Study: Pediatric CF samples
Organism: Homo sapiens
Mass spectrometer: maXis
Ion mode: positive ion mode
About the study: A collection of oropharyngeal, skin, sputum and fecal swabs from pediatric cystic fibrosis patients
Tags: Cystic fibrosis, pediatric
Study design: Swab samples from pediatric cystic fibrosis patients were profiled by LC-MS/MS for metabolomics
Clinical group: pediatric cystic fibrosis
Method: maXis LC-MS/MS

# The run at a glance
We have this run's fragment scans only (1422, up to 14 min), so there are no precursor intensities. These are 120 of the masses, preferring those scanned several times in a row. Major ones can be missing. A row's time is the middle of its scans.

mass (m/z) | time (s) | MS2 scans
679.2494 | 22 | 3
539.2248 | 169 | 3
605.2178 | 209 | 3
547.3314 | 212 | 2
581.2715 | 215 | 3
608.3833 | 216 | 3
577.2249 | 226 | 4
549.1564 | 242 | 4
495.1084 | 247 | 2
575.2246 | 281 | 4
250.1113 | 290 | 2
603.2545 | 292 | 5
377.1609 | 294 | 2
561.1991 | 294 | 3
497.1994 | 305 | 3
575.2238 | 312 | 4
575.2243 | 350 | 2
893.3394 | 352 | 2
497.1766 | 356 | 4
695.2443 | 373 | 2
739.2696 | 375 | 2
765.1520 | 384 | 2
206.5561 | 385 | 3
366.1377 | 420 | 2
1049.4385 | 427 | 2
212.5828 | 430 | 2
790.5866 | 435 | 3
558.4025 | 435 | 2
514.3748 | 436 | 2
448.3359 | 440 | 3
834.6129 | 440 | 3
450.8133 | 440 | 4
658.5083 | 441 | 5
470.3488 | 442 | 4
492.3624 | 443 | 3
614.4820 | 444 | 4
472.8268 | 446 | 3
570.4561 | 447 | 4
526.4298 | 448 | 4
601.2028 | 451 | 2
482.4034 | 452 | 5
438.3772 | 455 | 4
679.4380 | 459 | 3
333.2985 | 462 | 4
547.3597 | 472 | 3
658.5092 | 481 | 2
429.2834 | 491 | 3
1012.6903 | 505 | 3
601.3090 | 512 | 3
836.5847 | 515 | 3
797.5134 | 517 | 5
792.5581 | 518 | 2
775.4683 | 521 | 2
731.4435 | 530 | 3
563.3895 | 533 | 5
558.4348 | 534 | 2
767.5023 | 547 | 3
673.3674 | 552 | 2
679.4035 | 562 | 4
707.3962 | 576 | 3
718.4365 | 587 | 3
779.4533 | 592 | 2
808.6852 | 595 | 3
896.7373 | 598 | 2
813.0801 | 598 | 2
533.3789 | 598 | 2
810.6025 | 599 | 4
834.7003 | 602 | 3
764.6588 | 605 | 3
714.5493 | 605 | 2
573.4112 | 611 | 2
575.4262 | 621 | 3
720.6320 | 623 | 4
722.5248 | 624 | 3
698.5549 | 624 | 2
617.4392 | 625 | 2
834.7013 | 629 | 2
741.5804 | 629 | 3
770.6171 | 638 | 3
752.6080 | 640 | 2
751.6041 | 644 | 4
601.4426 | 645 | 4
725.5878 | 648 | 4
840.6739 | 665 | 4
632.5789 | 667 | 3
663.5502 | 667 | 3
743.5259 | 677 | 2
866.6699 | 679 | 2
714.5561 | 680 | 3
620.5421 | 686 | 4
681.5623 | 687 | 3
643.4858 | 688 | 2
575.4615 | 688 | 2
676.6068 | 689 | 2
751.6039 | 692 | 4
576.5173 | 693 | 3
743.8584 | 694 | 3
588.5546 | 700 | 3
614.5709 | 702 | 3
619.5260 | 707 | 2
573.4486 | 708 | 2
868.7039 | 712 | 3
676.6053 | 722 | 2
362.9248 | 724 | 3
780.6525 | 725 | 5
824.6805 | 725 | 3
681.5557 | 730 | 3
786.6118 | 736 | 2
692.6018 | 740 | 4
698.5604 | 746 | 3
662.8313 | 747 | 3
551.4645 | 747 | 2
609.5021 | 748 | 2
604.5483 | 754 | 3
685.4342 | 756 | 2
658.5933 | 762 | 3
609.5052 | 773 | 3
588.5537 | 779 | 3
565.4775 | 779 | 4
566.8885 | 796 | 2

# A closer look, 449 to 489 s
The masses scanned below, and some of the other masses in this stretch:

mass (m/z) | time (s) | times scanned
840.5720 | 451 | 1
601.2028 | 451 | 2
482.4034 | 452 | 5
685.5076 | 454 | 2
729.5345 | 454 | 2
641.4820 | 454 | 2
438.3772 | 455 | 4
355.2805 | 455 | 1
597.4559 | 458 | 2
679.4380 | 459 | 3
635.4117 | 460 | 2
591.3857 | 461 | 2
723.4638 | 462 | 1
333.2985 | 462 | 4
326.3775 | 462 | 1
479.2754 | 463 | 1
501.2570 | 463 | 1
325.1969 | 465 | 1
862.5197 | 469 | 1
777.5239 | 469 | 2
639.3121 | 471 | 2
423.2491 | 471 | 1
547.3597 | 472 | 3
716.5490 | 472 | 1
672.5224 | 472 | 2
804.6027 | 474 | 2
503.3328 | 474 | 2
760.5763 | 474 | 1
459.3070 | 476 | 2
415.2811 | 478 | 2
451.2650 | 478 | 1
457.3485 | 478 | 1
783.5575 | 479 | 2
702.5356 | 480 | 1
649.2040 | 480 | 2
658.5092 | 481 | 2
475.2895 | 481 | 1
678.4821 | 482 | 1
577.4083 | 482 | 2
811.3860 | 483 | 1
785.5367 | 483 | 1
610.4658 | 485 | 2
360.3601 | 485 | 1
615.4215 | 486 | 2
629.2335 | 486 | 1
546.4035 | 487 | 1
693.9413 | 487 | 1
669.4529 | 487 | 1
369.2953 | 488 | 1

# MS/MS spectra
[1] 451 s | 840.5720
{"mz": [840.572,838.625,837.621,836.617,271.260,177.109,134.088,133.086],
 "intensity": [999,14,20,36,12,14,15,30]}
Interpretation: Tentative composition C46H83NO10P+. This scan alone may not settle the call.

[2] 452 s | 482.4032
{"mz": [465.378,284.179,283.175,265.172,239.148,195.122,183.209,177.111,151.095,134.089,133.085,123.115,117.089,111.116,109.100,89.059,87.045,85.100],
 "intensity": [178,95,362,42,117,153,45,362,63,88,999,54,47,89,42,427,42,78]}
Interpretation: Ion C25H56NO7+, likely [M+NH4]+ of C25H52O7; structure open.
Annotated peaks:
  85.100 C6H13+
  87.045 C4H7O2+
  111.116 C8H15+
  183.209 C13H27+
  195.122 C8H19O5+
  239.148 C10H23O6+
  283.175 C12H27O7+ (loss of C13H29N)
  465.378 C25H53O7+ (loss of NH3)

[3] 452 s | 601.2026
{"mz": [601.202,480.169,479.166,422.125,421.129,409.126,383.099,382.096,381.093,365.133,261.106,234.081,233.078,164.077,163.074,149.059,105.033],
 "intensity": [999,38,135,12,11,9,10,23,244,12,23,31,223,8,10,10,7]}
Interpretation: Tentative composition C32H34NaO10+. This scan alone may not settle the call.
Annotated peaks:
  149.059 C9H9O2+
  233.078 C11H14NaO4+
  365.133 C29H17+
  381.093 C19H18NaO7+
  601.202 C32H34NaO10+ precursor

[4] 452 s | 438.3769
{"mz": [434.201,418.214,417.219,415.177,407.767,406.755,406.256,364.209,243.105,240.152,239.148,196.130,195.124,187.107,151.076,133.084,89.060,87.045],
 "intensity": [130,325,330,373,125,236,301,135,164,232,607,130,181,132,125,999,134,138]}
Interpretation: Tentative composition C23H52NO6+. This scan alone may not settle the call. Much of the strong signal is not assigned to this ion.

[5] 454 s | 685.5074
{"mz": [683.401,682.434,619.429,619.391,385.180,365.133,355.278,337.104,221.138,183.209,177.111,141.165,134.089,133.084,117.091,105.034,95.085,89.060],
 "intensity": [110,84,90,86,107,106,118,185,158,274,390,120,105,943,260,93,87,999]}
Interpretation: Tentative composition C35H73O12+.

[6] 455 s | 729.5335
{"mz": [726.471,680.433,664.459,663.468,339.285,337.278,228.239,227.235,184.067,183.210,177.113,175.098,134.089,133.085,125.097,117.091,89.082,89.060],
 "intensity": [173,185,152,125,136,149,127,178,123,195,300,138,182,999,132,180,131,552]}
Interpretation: Ion C37H77O13+, likely [M+H]+ of C37H76O13; structure open.

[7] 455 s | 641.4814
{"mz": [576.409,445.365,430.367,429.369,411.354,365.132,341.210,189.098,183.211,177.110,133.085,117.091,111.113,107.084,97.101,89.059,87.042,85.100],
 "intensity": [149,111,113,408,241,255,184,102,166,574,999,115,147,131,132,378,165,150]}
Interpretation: Tentative composition C33H69O11+. This scan alone may not settle the call.

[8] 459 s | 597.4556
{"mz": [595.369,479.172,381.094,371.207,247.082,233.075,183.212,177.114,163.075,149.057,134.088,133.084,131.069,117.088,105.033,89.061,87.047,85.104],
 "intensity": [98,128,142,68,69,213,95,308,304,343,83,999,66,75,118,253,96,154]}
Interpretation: Ion C31H65O10+, likely [M+H]+ of C31H64O10; structure open.

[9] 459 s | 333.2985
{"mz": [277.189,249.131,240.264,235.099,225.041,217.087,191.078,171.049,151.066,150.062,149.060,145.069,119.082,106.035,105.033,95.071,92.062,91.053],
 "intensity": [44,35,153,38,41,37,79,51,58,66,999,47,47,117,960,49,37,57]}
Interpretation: Tentative composition C19H41O4+. This scan alone may not settle the call.

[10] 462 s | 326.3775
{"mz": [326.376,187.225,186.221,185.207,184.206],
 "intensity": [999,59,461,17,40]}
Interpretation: Tentatively Didecyl-dimethylammonium, CCCCCCCCCC[N+](C)(C)CCCCCCCCCC or a related isomer (C22H48N, [M]+). Likely class: Organonitrogen compounds. This scan alone may not settle the call.
Annotated peaks:
  184.206 C12H26N+ (loss of C10H22)
  186.221 C12H28N+ (loss of C10H20)
  326.376 C22H48N+ precursor

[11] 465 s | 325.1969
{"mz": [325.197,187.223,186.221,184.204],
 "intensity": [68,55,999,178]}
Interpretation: Tentative composition C16H30NaO5+. This ion alone may not settle the call. Much of the strong signal is not assigned to this ion.

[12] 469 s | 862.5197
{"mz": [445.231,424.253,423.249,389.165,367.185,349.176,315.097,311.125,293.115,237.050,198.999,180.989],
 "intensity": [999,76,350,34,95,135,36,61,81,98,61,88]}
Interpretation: Tentative composition C40H82NO14P2+. This ion alone may not settle the call.
Annotated peaks:
  180.989 C4H6O6P+
  198.999 C4H8O7P+
  311.125 C12H24O7P+
  349.176 C16H30O6P+
  423.249 C20H40O7P+
  445.231 C21H35NO9+•

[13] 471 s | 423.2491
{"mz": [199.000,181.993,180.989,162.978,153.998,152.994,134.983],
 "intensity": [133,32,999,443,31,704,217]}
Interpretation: Tentatively dibutyl 2-dibutoxyphosphorylbutanedioate, CCCCOC(=O)CC(C(=O)OCCCC)P(=O)(OCCCC)OCCCC or a related isomer (C20H39O7P, [M+H]+).
Candidates for C20H39O7P [M+H]+, with the chance of each:
  dibutyl 2-dibutoxyphosphorylbutanedioate, CCCCOC(=O)CC(C(=O)OCCCC)P(=O)(OCCCC)OCCCC, p=0.48
  other, p=0.52
Annotated peaks:
  134.983 C3H4O4P+
  152.994 C3H6O5P+
  162.978 C4H4O5P+
  180.989 C4H6O6P+
  199.000 C4H8O7P+

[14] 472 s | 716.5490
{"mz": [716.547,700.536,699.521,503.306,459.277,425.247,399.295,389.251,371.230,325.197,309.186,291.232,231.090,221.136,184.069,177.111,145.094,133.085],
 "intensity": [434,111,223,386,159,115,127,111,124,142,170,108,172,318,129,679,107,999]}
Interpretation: Ion C36H78NO12+, likely [M+NH4]+ of C36H74O12; structure open.
Candidates for C36H74O12 [M+NH4]+, with the chance of each:
  CCCCCCCCCCCCCCOCCOCCOCCOCCOCCOCCOCCOCCOCCOCCOCCO, p=0.09
  CCCCCCCCOCCOCCOCCOCCOCCOCCOCCOCCOCCOCCOCCOCCCCCC, p=0.03
  other, p=0.88
Annotated peaks:
  133.085 C6H13O3+
  177.111 C8H17O4+
  291.232 C19H31O2+
  371.230 C19H33NO6+•
  389.251 C20H37O7+
  459.277 C20H43O11+
  503.306 C22H47O12+
  699.521 C36H75O12+ (loss of NH3)
  716.547 C36H78NO12+ precursor

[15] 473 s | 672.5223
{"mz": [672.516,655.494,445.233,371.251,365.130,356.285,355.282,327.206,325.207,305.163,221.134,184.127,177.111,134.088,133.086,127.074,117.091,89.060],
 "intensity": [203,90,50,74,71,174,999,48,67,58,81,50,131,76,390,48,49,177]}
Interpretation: Tentative composition C34H74NO11+.
Candidates for C34H70O11 [M+NH4]+, with the chance of each:
  CCCCCCCCCCCCCCOCCOCCOCCOCCOCCOCCOCCOCCOCCOCCO, p=0.14
  CCCCCCCCOCCOCCOCCOCCOCCOCCOCCOCCOCCOCCOCCCCCC, p=0.03
  other, p=0.83
Annotated peaks:
  89.060 C4H9O2+
  117.091 C6H13O2+
  127.074 C7H11O2+
  133.086 C6H13O3+
  177.111 C8H17O4+
  355.282 C21H39O4+
  655.494 C34H71O11+ (loss of NH3)
  672.516 C34H74NO11+ precursor

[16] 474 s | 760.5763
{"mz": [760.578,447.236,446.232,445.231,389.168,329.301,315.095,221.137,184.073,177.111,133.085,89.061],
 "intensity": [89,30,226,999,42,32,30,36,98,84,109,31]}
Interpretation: Ion C38H82NO13+, likely [M+NH4]+ of C38H78O13; structure open. Much of the strong signal is not assigned to this ion.

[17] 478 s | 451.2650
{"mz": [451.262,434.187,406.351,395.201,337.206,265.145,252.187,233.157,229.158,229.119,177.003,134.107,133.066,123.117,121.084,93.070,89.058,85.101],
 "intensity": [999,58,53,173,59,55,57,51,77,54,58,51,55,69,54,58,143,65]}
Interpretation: Fragments with one fitting formula: 123.117 C9H15+, 93.070 C7H9+, 85.101 C6H13+.

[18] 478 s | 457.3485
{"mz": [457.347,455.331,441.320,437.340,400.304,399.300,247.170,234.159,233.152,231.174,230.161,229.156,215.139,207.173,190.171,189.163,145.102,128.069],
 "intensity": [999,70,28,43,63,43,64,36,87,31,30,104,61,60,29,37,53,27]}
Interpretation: Unknown.

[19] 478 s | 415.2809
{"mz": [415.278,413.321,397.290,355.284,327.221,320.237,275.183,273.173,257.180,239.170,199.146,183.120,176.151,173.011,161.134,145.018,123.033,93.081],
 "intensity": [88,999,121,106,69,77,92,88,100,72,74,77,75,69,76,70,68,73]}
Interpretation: Tentative composition C24H40NaO4+. This scan alone may not settle the call. Much of the strong signal is not assigned to this ion.

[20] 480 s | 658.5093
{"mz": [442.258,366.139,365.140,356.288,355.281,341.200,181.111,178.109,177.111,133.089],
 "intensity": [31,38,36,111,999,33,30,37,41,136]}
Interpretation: Tentative composition C33H72NO11+. This scan alone may not settle the call.

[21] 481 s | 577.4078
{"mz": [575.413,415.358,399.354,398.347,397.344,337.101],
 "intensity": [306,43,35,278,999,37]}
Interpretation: Tentative composition C34H57O7+. This scan alone may not settle the call.
Candidates for C34H56O7 [M+H]+, with the chance of each:
  CC(C)C(C)CCC(C)C1CCC2C3CC=C4CC(OC5OC(CO)C(O)C(O)C5O)CCC4(C)C3C(=O)CC12C, p=0.11
  CC1CCC2(CC3CC4C5CCC6CC(OC7OC(CO)C(O)C(O)C7O)CCC6(C)C5CCC4(C)C3C2C)OC1, p=0.07
  other, p=0.82
Annotated peaks:
  397.344 C28H45O+ (loss of C6H12O6)
  415.358 C28H47O2+ (loss of C6H10O5)

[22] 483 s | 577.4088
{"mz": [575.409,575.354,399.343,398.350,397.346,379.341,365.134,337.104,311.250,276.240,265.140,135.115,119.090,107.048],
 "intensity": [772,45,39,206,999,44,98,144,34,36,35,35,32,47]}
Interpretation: Tentative composition C34H57O7+. This scan alone may not settle the call.

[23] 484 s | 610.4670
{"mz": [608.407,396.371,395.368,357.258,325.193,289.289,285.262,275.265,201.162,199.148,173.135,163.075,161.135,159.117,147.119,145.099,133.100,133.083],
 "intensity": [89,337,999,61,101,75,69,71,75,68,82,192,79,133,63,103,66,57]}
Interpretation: Ion C35H64NO7+, likely [M+NH4]+ of C35H60O7; structure open. Much of the strong signal is not assigned to this ion.

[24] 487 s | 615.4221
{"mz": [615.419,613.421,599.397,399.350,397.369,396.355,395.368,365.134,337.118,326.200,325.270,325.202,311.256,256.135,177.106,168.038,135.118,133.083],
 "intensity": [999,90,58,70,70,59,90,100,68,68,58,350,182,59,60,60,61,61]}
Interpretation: Appears at about the same time as scan 23, and together they fit one molecule, C35H60O7, as [M+NH4]+ there and [M+Na]+ here. The ion is then C35H60NaO7+.

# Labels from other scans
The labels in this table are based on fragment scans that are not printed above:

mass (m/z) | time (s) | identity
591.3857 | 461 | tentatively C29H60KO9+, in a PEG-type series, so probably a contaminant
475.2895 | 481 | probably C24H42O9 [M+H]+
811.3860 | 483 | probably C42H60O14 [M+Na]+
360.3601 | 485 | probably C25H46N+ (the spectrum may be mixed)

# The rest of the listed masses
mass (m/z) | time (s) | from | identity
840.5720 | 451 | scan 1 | tentatively C46H83NO10P+
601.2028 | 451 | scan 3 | tentatively C32H34NaO10+
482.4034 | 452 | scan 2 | probably C25H52O7 [M+NH4]+, in a PEG-type series, so probably a contaminant
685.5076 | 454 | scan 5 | tentatively C35H73O12+
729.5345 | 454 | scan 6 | probably C37H76O13 [M+H]+
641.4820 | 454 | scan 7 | tentatively C33H69O11+
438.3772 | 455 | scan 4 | tentatively C23H52NO6+ (the spectrum may be mixed), in a PEG-type series, so probably a contaminant
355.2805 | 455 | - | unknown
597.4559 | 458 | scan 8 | probably C31H64O10 [M+H]+
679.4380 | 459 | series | probably an ethoxylated polymer, in a series 44.026 Da apart in neutral mass
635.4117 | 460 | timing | probably [M+K]+ of the molecule that gives 597.4559 (C31H64O10)
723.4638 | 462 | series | probably an ethoxylated polymer, in a series 44.026 Da apart in neutral mass
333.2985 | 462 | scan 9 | tentatively C19H41O4+
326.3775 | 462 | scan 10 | tentatively Didecyl-dimethylammonium or an isomer, C22H48N [M]+, usually a lab contaminant
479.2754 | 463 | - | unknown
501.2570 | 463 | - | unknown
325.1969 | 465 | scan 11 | tentatively C16H30NaO5+ (the spectrum may be mixed)
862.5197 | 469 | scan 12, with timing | probably [2M+NH4]+ of the molecule that gives 423.2491 (tentatively dibutyl 2-dibutoxyphosphorylbutanedioate or an isomer), usually a lab contaminant
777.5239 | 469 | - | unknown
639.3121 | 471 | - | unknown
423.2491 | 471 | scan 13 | tentatively dibutyl 2-dibutoxyphosphorylbutanedioate or an isomer, C20H39O7P [M+H]+, usually a lab contaminant
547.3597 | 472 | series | probably an ethoxylated polymer, in a series 44.026 Da apart in neutral mass
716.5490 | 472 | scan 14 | probably C36H74O12 [M+NH4]+
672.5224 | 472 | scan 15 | tentatively C34H74NO11+
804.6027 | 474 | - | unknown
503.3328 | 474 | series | probably an ethoxylated polymer, in a series 44.026 Da apart in neutral mass
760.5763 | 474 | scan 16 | probably C38H78O13 [M+NH4]+ (the spectrum may be mixed)
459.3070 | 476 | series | probably an ethoxylated polymer, in a series 44.026 Da apart in neutral mass
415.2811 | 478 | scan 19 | tentatively C24H40NaO4+ (the spectrum may be mixed), in a PEG-type series, so probably a contaminant
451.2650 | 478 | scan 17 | unknown
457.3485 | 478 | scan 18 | unknown
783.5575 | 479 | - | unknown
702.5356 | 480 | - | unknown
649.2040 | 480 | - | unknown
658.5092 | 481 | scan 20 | tentatively C33H72NO11+
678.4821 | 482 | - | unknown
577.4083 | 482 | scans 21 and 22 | tentatively C34H57O7+
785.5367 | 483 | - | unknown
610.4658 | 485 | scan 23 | probably C35H60O7 [M+NH4]+ (the spectrum may be mixed)
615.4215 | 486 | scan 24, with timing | probably [M+Na]+ of the molecule that gives 610.4658 (C35H60O7)
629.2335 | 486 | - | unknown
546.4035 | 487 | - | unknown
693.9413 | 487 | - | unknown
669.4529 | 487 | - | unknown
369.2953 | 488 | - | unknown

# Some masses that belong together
- At 458 s, 2 masses probably come from one molecule, C31H64O10: 597.4559 [M+H]+ and 635.4117 [M+K]+.
- At 471 s, 2 masses probably come from one molecule, tentatively dibutyl 2-dibutoxyphosphorylbutanedioate or an isomer (C20H39O7P), usually a lab contaminant: 423.2491 [M+H]+ and 862.5197 [2M+NH4]+.
- At 485 s, 2 masses probably come from one molecule, C35H60O7: 610.4658 [M+NH4]+ and 615.4215 [M+Na]+.